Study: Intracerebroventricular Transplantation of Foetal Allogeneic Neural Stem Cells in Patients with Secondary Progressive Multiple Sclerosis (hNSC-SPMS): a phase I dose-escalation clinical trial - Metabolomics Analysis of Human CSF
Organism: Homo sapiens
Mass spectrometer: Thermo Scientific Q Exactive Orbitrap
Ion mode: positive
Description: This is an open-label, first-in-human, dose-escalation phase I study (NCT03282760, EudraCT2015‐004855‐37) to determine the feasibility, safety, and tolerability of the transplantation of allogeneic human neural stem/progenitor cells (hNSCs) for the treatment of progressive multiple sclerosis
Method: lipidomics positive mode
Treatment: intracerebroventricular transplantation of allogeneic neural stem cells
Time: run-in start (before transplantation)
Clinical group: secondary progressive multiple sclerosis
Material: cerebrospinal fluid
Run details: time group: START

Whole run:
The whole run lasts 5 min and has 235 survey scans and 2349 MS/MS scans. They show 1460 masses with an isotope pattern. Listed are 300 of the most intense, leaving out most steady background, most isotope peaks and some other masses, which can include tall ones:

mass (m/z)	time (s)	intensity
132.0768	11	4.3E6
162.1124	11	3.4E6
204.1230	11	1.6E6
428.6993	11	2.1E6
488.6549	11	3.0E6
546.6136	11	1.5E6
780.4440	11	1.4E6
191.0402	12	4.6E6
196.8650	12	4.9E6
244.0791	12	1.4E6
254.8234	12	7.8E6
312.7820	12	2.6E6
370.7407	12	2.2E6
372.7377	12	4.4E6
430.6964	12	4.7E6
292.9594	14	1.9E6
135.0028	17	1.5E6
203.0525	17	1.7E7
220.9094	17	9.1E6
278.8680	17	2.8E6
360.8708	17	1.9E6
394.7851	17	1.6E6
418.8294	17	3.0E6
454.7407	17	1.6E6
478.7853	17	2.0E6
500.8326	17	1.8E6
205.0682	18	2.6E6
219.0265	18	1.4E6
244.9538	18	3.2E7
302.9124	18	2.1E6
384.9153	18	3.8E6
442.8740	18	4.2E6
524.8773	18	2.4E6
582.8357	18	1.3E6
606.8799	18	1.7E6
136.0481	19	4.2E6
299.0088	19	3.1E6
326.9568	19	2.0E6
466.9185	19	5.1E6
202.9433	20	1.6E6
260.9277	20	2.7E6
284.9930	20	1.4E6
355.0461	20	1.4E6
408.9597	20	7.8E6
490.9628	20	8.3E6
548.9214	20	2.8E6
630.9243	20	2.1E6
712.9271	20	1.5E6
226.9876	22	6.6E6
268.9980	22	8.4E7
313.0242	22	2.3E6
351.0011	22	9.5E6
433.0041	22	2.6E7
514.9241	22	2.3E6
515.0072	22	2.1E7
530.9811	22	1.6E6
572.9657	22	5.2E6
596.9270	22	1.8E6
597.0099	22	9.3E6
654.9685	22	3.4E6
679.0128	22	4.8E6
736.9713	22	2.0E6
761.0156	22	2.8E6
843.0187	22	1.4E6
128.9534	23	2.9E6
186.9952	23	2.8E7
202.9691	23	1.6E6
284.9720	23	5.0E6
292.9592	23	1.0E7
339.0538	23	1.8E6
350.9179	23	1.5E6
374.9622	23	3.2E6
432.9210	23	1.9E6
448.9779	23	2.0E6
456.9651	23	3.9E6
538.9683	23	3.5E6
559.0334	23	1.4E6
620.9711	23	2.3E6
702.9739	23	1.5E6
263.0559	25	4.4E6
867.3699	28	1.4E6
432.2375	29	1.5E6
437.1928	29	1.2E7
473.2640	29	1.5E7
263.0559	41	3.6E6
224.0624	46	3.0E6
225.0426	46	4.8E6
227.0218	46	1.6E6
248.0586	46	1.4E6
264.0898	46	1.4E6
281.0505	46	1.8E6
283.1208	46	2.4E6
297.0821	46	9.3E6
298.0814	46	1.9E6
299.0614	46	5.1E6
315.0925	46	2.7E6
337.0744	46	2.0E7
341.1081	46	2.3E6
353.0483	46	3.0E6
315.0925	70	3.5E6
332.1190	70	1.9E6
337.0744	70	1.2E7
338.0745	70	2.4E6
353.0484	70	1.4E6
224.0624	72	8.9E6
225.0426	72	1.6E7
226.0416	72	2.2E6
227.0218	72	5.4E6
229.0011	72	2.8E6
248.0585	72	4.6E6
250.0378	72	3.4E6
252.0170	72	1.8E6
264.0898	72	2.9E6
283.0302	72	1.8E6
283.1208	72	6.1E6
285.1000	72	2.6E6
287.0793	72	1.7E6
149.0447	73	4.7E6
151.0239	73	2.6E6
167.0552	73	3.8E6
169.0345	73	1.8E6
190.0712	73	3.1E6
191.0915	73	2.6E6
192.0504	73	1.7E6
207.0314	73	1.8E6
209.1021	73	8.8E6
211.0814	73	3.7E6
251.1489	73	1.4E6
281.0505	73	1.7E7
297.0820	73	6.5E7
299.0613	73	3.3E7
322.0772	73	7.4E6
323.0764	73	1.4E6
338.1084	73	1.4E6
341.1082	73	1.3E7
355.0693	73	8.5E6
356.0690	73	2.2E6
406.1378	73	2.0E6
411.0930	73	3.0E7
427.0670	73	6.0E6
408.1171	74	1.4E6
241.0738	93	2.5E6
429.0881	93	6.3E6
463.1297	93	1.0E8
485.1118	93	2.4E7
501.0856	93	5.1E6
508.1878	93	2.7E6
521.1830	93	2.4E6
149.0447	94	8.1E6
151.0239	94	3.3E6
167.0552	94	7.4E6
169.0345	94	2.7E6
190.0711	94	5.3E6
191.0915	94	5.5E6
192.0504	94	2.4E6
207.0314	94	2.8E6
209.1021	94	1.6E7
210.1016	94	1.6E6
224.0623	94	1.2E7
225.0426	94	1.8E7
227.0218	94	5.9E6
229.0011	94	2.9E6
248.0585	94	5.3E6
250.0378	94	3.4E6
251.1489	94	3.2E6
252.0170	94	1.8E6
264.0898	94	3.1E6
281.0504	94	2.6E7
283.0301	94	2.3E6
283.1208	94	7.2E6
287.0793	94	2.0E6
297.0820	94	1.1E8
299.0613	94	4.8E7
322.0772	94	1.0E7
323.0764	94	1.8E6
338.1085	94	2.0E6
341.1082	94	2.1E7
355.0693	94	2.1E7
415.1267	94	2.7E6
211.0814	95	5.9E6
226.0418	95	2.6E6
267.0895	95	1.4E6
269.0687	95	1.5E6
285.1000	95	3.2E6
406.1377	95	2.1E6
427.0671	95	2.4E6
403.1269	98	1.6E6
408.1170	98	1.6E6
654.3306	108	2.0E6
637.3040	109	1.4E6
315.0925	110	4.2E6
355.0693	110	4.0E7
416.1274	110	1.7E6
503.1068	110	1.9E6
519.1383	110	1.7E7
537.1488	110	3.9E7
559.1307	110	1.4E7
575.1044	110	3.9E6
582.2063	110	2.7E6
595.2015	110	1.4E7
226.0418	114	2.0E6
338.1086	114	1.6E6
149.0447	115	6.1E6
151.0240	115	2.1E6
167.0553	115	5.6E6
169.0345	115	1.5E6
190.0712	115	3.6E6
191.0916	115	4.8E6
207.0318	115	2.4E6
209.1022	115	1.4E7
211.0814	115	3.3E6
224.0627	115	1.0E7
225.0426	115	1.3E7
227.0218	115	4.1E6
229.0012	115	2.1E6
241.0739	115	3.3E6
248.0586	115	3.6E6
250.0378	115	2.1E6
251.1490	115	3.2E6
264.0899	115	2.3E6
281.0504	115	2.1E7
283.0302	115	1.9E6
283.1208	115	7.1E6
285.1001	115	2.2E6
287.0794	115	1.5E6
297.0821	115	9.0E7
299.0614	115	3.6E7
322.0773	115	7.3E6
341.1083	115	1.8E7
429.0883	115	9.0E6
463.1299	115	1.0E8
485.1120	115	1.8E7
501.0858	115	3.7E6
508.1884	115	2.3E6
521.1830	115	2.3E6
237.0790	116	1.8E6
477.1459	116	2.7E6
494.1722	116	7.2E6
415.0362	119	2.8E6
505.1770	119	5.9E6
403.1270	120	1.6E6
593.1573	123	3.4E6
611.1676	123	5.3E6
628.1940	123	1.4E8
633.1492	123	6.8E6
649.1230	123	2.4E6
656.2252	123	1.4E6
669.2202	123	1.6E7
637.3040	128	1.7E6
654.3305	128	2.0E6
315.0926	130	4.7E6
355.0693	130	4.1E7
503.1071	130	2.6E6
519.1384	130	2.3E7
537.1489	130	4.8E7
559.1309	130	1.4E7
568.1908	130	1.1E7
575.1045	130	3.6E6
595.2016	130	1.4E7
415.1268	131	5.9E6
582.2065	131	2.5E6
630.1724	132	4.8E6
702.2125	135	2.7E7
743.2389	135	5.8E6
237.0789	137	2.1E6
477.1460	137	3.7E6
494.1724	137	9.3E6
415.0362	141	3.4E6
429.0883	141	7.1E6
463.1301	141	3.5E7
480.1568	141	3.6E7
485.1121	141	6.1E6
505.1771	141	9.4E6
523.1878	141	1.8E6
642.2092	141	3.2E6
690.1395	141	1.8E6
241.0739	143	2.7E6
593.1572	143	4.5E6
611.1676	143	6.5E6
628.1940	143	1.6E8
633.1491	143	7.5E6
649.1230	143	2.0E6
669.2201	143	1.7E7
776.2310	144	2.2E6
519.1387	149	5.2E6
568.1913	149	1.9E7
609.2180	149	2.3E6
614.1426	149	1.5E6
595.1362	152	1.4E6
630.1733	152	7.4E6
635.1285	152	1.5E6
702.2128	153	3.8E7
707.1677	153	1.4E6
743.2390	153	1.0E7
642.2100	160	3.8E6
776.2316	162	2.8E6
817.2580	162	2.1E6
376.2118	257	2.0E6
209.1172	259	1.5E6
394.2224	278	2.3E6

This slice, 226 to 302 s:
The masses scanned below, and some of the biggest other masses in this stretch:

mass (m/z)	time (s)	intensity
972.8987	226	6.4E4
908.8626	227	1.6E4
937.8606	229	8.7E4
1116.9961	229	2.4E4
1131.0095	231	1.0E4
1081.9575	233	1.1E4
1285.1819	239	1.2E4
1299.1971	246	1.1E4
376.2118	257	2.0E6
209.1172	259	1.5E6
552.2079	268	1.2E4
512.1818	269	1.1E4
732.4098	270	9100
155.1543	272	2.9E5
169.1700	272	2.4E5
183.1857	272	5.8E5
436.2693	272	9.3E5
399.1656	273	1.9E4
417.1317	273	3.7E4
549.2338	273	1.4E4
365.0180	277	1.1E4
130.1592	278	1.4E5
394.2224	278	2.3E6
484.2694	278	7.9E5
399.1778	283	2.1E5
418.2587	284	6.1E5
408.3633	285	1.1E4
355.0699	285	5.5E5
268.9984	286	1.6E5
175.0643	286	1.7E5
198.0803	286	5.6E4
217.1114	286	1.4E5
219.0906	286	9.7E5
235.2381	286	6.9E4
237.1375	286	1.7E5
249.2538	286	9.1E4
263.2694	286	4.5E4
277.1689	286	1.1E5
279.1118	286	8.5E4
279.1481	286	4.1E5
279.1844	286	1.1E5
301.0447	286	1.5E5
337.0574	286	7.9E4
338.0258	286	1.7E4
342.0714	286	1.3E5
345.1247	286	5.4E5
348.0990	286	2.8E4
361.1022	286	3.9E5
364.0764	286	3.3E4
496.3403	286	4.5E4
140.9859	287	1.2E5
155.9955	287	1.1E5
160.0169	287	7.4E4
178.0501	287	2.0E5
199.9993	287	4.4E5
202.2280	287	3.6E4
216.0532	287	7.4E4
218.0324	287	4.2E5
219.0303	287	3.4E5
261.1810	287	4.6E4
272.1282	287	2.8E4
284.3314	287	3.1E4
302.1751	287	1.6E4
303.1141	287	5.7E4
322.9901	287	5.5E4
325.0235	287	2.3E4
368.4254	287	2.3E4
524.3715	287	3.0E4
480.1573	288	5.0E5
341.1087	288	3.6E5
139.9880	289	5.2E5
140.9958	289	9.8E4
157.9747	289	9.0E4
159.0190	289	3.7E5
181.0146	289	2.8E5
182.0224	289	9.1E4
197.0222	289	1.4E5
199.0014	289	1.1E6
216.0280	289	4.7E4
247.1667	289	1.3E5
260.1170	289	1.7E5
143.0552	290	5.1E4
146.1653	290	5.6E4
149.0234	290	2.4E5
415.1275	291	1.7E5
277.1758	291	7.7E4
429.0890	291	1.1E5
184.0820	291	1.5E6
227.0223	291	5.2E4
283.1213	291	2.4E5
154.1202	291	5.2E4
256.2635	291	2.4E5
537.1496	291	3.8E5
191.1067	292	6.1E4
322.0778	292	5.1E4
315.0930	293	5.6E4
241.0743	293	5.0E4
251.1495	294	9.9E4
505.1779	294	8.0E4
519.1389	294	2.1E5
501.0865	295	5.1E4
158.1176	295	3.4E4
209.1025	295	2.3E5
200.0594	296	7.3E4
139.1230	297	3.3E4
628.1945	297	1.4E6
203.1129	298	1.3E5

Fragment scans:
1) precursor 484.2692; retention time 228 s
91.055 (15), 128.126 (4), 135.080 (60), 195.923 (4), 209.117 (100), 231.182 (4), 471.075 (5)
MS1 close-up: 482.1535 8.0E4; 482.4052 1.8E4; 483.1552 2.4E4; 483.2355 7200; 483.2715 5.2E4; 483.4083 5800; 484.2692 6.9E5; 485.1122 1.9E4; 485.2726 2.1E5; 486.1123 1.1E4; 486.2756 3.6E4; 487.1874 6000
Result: Fragment formulas: 209.117 C12H17O3+, 135.080 C9H11O+, 91.055 C7H7+. Likely formula C28H34O6 ([M+NH4]+, ion C28H38NO6+). Confidence 0.98. Likely class: Benzene and substituted derivatives.
Ranked candidates for C28H34O6 [M+NH4]+:
CC(C)(c1ccc(OCC(O)CO)cc1)c1ccc(OCC(O)COCc2ccccc2)cc1 (in silico): 0.22
other: 0.78

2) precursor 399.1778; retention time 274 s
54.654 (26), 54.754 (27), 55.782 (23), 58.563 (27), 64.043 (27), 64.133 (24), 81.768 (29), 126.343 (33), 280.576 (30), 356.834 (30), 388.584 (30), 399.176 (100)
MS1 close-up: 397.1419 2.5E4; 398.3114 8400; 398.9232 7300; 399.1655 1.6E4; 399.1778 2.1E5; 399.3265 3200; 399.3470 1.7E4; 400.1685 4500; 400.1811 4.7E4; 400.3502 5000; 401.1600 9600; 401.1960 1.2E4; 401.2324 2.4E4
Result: Ion formula probably C21H28NaO6+. This scan alone may not settle the call. Much of the strong signal is not assigned to this ion.

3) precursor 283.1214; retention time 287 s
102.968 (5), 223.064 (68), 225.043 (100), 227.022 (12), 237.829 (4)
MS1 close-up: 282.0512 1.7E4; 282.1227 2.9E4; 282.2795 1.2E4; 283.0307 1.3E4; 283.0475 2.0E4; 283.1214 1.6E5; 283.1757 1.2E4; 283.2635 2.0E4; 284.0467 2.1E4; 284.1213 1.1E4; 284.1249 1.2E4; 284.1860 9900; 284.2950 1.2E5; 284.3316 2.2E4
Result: Reads as siloxane background ion. Confidence 0.95.

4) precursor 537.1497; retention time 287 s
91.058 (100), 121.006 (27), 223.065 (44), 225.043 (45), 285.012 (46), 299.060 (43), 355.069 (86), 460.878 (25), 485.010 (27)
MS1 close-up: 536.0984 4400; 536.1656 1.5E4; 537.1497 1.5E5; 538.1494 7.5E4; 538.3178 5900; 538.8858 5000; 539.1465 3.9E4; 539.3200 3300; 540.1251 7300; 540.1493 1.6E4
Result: Reads as siloxane background ion. Confidence 0.95.

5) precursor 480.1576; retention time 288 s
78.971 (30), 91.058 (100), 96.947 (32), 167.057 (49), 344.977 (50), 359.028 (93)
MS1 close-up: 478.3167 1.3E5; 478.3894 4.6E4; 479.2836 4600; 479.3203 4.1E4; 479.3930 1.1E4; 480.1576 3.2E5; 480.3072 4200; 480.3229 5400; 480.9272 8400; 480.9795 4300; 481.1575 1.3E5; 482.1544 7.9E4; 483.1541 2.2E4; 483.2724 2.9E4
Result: Reads as siloxane background ion. Confidence 0.95.

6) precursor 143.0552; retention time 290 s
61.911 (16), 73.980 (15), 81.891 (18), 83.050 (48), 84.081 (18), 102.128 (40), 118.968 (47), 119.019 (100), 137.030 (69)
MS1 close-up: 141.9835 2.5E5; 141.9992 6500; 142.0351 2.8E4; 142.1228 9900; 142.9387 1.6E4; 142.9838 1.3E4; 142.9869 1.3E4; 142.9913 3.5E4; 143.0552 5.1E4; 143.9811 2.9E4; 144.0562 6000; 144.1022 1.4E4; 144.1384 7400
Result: Probably not a sample metabolite as such: magnesium adduct ion, MgC5H11O3+. This scan alone may not settle the call. Confidence 0.73. The spectrum may be mixed.

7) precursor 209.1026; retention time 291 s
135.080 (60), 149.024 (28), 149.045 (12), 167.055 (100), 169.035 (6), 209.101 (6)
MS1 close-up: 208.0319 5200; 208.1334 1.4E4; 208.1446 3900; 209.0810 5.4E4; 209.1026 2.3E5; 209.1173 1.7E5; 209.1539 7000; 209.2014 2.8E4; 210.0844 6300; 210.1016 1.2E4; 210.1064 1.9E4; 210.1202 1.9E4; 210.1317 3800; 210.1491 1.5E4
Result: Ion formula probably C8H17O6+. Confidence 0.56. The spectrum may be mixed.
Ranked candidates for C8H16O6 [M+H]+:
propan-2-yl (2S,3R,4R)-2,3,4,5-tetrahydroxypentanoate, CC(C)OC(=O)C(O)C(O)C(O)CO: 0.19
other: 0.81

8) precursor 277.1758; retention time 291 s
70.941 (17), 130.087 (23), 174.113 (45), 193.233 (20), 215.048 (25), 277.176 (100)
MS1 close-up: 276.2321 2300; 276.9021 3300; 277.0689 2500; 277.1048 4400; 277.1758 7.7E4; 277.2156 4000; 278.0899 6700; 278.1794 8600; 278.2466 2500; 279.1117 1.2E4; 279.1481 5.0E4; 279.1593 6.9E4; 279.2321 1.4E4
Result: Ion formula probably C12H25N2O5+. This scan alone may not settle the call. Confidence 0.87.
Ranked candidates for C12H24N2O5 [M+H]+:
COC(=O)CCNCCN(CCO)CCC(=O)OC: 0.11
other: 0.89

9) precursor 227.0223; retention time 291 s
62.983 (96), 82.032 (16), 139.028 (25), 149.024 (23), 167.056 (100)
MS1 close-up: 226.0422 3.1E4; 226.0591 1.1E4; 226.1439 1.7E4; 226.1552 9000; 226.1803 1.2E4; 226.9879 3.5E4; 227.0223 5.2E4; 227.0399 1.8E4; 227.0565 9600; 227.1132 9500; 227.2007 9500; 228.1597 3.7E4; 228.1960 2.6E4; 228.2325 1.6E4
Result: Reads as siloxane background ion. Confidence 0.95. The spectrum may be mixed.

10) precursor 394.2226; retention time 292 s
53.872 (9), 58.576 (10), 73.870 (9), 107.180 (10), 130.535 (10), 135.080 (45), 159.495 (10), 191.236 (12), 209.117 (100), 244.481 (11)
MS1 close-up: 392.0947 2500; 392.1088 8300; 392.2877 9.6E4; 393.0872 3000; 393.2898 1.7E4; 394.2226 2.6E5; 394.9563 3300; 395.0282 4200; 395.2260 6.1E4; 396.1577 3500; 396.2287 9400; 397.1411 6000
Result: Fragments: 209.117 C12H17O3+, 135.080 C9H11O+. Likely Bisphenol A bis(2,3-dihydroxypropyl) ether, CC(C)(c1ccc(OCC(O)CO)cc1)c1ccc(OCC(O)CO)cc1 (C21H28O6, [M+NH4]+). Confidence 0.83. Likely class: Benzene and substituted derivatives.
Ranked candidates for C21H28O6 [M+NH4]+:
Bisphenol A bis(2,3-dihydroxypropyl) ether, CC(C)(c1ccc(OCC(O)CO)cc1)c1ccc(OCC(O)CO)cc1: 0.83
other: 0.17

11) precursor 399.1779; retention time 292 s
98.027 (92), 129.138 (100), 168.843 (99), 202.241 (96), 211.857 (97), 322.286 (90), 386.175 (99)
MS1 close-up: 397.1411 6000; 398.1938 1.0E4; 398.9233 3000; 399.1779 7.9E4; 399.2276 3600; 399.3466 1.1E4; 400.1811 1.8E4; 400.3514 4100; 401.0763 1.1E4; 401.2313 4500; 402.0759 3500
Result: Composition C21H28NaO6+; not identified further. This ion alone may not settle the call. Much of the strong signal is not assigned to this ion.

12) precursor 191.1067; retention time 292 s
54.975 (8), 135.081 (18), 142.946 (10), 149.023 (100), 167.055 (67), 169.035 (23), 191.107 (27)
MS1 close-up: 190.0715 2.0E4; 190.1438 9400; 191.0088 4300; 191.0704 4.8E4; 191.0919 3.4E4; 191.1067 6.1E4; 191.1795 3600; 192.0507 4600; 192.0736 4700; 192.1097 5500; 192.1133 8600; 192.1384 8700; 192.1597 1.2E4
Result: Composition C12H15O2+; not identified further. This ion alone may not settle the call. Much of the strong signal is not assigned to this ion. The spectrum may be mixed.

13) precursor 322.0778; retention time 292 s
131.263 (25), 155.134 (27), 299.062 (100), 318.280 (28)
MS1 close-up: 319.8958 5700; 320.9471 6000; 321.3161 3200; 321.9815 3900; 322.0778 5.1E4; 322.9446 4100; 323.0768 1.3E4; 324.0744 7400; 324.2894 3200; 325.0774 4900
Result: Reads as siloxane background ion. This scan alone may not settle the call. Confidence 0.93.

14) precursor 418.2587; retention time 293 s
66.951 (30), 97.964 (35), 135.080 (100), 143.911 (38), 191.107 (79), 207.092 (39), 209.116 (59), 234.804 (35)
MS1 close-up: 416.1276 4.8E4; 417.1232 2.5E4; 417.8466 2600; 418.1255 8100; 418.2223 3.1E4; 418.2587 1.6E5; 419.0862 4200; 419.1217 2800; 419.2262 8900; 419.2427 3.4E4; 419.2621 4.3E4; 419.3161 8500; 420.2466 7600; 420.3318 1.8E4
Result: Likely formula C24H32O5 ([M+NH4]+, ion C24H36NO5+). Confidence 0.92. Likely class: Benzene and substituted derivatives. This scan alone may not settle the call.
Ranked candidates for C24H32O5 [M+NH4]+:
CCCOCC(O)COc1ccc(C(C)(C)c2ccc(OCC3CO3)cc2)cc1: 0.24
CC(C)OCC(O)COc1ccc(C(C)(C)c2ccc(OCC3CO3)cc2)cc1 (in silico): 0.14
other: 0.62

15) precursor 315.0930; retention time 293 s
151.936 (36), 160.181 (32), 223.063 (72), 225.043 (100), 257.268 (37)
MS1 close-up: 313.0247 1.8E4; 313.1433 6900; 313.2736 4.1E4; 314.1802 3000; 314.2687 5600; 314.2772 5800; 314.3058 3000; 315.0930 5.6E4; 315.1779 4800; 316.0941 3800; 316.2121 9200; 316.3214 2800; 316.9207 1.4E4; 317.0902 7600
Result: Reads as siloxane background ion. This scan alone may not settle the call. Confidence 0.93.

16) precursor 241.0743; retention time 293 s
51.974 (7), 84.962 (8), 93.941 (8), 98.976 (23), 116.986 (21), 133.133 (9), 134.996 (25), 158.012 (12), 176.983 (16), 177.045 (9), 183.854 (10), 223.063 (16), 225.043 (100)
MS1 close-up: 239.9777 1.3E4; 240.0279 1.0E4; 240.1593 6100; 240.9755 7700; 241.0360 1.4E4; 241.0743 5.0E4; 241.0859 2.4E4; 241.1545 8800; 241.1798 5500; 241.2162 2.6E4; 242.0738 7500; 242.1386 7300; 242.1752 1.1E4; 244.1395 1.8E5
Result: Reads as siloxane background ion. Confidence 0.95. The spectrum may be mixed.

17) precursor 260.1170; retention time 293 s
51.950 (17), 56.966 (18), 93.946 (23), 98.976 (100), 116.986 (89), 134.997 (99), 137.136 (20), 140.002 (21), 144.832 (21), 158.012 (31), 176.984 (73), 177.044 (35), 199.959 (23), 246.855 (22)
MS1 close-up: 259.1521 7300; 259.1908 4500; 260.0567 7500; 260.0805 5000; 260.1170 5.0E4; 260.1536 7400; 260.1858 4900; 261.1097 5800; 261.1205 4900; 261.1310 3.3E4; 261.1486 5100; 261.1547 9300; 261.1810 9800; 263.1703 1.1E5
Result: Probably not a sample metabolite as such: calcium adduct ion, CaC10H22NO4+. Confidence 0.93.

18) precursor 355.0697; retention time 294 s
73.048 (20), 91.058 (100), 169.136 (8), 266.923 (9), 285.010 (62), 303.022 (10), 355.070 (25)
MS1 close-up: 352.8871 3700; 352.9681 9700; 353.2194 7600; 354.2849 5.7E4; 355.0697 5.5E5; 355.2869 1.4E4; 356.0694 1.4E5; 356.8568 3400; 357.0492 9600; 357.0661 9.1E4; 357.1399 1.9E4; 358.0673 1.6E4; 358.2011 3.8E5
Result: Reads as siloxane background ion. Confidence 0.95.

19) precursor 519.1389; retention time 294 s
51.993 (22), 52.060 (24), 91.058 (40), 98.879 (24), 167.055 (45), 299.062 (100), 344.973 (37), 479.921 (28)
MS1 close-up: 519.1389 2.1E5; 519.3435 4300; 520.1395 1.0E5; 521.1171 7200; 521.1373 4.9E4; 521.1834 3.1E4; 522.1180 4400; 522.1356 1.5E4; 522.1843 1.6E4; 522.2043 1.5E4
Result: Reads as siloxane background ion. Confidence 0.95.

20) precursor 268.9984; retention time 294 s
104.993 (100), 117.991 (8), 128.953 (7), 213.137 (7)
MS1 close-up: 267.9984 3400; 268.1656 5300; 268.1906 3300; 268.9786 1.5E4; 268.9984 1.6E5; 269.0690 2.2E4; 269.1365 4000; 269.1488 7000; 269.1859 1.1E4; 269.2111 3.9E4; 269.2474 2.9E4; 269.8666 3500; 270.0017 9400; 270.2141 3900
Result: Probably not a sample metabolite as such: salt cluster ion, C6H9O6Na4+. This scan alone may not settle the call. Confidence 0.95.

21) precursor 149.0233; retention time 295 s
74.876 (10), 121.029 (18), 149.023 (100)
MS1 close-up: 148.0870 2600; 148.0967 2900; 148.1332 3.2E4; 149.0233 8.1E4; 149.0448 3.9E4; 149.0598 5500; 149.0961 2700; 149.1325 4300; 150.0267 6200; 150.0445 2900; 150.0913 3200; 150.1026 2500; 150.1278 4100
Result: Composition C8H5O3+; not identified further. This scan alone may not settle the call. Confidence 0.97.

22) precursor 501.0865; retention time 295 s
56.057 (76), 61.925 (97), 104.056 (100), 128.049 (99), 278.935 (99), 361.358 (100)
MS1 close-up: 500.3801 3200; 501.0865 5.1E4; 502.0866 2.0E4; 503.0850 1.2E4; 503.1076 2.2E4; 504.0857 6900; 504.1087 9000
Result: Ion formula probably C23H21F3KN2O3S+. This ion alone may not settle the call. Much of the strong signal is not assigned to this ion.

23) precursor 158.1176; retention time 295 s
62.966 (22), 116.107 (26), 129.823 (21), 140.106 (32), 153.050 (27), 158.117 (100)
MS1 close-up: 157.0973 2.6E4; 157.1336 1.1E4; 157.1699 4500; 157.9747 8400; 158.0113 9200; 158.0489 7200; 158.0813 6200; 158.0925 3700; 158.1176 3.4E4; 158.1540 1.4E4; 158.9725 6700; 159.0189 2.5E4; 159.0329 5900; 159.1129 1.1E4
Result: Composition C8H16NO2+; not identified further. The spectrum may be mixed.

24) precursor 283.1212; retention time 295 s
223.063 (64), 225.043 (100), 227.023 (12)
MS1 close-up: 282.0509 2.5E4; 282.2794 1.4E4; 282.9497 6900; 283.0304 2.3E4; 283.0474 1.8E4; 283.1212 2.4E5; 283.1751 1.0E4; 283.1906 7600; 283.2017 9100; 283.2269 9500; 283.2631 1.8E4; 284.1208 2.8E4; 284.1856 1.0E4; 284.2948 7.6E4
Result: Reads as siloxane background ion. Confidence 0.95.

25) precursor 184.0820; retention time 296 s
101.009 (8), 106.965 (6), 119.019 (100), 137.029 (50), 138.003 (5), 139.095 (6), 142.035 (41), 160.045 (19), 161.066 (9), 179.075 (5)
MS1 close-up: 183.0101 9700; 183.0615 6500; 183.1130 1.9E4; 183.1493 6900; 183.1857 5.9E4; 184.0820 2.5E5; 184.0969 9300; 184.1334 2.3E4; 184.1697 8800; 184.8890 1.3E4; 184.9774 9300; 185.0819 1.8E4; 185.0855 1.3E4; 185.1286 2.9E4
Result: Probably not a sample metabolite as such: magnesium adduct ion, MgC7H14NO3+. Confidence 0.67.

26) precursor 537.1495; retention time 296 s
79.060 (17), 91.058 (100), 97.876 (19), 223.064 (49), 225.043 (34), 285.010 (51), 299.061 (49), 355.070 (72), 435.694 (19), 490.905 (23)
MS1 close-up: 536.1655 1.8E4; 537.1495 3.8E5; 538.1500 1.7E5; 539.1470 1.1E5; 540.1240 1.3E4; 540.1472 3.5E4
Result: Reads as siloxane background ion. Confidence 0.95.

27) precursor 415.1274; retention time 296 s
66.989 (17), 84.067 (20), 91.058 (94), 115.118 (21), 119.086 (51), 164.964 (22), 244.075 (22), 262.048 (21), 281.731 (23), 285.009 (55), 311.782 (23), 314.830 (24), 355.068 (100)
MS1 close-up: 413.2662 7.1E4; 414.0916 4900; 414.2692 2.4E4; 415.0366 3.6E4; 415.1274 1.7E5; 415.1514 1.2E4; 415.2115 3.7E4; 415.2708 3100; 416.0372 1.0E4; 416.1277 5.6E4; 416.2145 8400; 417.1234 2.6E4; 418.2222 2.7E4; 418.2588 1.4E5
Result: Reads as siloxane background ion. Confidence 0.95.

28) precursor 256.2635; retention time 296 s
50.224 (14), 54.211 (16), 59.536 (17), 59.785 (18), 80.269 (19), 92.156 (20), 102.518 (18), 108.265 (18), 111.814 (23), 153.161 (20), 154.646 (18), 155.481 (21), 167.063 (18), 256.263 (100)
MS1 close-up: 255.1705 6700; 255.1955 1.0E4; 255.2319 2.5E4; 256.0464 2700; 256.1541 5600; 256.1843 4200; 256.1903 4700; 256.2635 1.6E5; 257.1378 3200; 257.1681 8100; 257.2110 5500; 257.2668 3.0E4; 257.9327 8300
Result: Ion formula probably C16H34NO+. This scan alone may not settle the call. Much of the strong signal is not assigned to this ion.

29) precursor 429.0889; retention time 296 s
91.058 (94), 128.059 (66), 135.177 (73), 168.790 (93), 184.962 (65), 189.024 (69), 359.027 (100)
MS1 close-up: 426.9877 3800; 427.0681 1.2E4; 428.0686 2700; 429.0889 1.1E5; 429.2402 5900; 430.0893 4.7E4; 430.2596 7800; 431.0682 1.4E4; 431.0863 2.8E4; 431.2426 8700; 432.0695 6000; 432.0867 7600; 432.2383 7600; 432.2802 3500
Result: Reads as siloxane background ion. This scan alone may not settle the call. Confidence 0.93.

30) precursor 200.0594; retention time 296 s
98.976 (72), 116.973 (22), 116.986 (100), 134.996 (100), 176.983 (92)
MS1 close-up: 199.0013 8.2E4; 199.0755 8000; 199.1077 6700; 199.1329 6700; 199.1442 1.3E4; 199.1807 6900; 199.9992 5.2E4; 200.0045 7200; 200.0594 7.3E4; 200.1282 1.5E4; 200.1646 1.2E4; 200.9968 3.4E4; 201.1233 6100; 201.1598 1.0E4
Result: Probably not a sample metabolite as such: calcium adduct ion, CaC8H13N2Na+. Confidence 0.68. The spectrum may be mixed.

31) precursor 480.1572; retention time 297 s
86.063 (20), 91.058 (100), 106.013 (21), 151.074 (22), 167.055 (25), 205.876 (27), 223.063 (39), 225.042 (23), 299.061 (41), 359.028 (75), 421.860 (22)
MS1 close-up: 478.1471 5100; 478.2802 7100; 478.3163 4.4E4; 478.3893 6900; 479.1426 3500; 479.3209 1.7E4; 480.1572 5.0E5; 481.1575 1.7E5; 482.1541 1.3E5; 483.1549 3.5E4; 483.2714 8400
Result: Reads as siloxane background ion. Confidence 0.95.

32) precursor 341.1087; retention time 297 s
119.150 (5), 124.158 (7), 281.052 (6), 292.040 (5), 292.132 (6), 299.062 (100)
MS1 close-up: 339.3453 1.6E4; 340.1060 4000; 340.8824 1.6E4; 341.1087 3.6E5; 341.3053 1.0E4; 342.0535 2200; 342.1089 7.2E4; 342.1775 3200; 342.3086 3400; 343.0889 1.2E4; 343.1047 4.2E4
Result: Reads as siloxane background ion. This scan alone may not settle the call. Confidence 0.93.

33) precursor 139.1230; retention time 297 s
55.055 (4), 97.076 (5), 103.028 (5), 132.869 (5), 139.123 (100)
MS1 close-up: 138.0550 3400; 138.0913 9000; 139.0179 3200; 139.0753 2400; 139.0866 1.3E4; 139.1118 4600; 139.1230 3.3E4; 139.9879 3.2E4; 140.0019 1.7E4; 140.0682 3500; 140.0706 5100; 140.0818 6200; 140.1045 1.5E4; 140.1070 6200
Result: Likely formula C8H14N2 ([M+H]+, ion C8H15N2+). Confidence 0.77.
Ranked candidates for C8H14N2 [M+H]+:
1-cyclopropylbutylcyanamide, CCCC(NC#N)C1CC1: 0.07
cyclopropylmethyl(propyl)cyanamide, CCCN(C#N)CC1CC1: 0.04
other: 0.89

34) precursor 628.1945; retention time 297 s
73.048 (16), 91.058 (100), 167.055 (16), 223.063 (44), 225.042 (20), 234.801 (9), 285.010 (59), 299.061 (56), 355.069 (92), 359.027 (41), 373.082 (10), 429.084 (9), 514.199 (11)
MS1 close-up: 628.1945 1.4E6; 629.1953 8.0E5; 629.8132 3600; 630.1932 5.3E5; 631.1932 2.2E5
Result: Reads as siloxane background ion. Confidence 0.95.

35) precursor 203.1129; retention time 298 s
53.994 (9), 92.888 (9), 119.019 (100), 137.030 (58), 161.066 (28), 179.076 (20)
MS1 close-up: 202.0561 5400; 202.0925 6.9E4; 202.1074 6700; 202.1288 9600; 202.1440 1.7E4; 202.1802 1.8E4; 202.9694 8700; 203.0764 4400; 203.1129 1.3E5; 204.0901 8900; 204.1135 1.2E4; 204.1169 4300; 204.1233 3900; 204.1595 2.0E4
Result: Probably not a sample metabolite as such: magnesium adduct ion, MgC8H19O4+. Confidence 0.80.

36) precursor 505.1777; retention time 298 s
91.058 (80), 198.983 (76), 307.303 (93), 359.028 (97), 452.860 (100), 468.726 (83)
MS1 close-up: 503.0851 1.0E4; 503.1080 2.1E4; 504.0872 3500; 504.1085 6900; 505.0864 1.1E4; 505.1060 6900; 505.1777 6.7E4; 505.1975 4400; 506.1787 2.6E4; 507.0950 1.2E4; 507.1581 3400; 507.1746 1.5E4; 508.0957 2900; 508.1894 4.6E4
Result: Reads as siloxane background ion. This scan alone may not settle the call. Confidence 0.93.

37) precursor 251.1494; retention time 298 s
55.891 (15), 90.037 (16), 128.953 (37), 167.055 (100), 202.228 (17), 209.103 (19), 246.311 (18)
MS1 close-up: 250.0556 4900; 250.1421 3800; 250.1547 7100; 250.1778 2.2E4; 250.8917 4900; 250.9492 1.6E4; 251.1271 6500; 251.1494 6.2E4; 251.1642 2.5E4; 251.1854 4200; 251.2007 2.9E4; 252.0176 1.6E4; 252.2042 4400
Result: Reads as siloxane background ion. Confidence 0.95. The spectrum may be mixed.

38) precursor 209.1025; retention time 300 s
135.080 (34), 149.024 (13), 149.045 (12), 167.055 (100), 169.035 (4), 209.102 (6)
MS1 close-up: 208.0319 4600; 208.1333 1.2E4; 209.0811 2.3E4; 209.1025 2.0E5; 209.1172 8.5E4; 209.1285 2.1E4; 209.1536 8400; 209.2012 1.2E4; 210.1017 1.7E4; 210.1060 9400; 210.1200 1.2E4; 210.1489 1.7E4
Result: Fragment formulas: 167.055 C5H11O6+, 149.045 C5H9O5+. Ion formula probably C8H17O6+. Confidence 0.56.
Ranked candidates for C8H16O6 [M+H]+:
propan-2-yl (2S,3R,4R)-2,3,4,5-tetrahydroxypentanoate, CC(C)OC(=O)C(O)C(O)C(O)CO: 0.19
other: 0.81

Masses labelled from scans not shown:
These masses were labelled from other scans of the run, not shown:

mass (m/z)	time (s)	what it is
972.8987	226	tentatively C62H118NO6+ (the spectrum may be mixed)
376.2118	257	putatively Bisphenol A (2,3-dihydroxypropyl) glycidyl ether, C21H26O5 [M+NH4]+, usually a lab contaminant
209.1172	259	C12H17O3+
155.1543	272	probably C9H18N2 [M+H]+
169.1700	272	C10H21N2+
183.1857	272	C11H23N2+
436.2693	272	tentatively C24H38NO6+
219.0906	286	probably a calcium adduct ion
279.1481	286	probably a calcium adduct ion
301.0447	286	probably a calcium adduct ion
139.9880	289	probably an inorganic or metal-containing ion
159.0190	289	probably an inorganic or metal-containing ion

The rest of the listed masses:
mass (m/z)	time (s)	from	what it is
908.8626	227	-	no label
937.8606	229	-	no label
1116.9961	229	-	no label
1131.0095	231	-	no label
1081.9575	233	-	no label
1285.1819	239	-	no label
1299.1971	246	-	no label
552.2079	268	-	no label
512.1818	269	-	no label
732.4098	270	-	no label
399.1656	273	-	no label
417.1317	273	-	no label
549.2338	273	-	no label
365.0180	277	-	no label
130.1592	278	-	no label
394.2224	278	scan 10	likely Bisphenol A bis(2,3-dihydroxypropyl) ether, C21H28O6 [M+NH4]+, usually a lab contaminant
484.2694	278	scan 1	probably C28H34O6 [M+NH4]+
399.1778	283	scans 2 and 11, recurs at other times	tentatively C21H28NaO6+ (the spectrum may be mixed) (perhaps background, or a peak's tail)
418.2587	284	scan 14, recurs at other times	probably C24H32O5 [M+NH4]+ (perhaps background, or a peak's tail)
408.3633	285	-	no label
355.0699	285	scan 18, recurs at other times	probably a siloxane background ion (perhaps background, or a peak's tail)
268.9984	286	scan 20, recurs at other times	probably a salt cluster ion (perhaps background, or a peak's tail)
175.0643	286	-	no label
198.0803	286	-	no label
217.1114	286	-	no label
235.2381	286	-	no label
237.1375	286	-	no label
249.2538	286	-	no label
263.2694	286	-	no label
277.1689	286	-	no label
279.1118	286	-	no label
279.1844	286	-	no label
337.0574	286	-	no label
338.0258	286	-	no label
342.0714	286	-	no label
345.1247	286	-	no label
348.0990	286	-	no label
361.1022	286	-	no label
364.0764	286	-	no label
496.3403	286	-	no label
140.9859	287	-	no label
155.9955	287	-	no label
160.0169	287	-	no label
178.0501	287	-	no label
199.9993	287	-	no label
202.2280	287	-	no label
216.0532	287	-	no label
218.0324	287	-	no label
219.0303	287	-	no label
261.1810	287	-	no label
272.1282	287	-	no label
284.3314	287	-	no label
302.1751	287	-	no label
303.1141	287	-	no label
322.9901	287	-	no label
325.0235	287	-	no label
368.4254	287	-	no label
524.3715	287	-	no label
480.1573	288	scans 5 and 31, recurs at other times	probably a siloxane background ion (perhaps background, or a peak's tail)
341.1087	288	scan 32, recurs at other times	probably a siloxane background ion (perhaps background, or a peak's tail)
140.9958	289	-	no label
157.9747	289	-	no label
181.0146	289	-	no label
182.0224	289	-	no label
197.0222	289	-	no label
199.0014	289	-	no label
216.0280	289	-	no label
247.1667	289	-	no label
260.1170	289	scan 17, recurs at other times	probably a calcium adduct ion (perhaps background, or a peak's tail)
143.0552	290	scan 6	probably a magnesium adduct ion
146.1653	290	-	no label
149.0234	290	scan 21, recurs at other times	probably C8H5O3+ (perhaps background, or a peak's tail)
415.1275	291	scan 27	probably a siloxane background ion
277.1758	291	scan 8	tentatively C12H25N2O5+
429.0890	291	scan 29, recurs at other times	probably a siloxane background ion (perhaps background, or a peak's tail)
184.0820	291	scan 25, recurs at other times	probably a magnesium adduct ion (perhaps background, or a peak's tail)
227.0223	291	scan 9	probably a siloxane background ion
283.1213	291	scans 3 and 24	probably a siloxane background ion
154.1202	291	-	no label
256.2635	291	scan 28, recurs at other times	tentatively C16H34NO+ (the spectrum may be mixed) (perhaps background, or a peak's tail)
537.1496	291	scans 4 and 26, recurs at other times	probably a siloxane background ion (perhaps background, or a peak's tail)
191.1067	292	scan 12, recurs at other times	probably C12H15O2+ (the spectrum may be mixed) (perhaps background, or a peak's tail)
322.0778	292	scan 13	probably a siloxane background ion
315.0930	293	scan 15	probably a siloxane background ion
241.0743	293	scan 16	probably a siloxane background ion
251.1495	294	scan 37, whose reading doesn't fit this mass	no label
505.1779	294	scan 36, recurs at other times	probably a siloxane background ion (perhaps background, or a peak's tail)
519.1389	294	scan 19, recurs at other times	probably a siloxane background ion (perhaps background, or a peak's tail)
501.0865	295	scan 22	tentatively C23H21F3KN2O3S+ (the spectrum may be mixed)
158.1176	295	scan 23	probably C8H16NO2+ (the spectrum may be mixed)
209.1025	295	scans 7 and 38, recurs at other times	tentatively C8H17O6+ (the spectrum may be mixed) (perhaps background, or a peak's tail)
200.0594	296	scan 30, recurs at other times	probably a calcium adduct ion (perhaps background, or a peak's tail)
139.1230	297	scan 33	probably C8H14N2 [M+H]+
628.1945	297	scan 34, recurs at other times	probably a siloxane background ion (perhaps background, or a peak's tail)
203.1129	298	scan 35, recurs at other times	probably a magnesium adduct ion (perhaps background, or a peak's tail)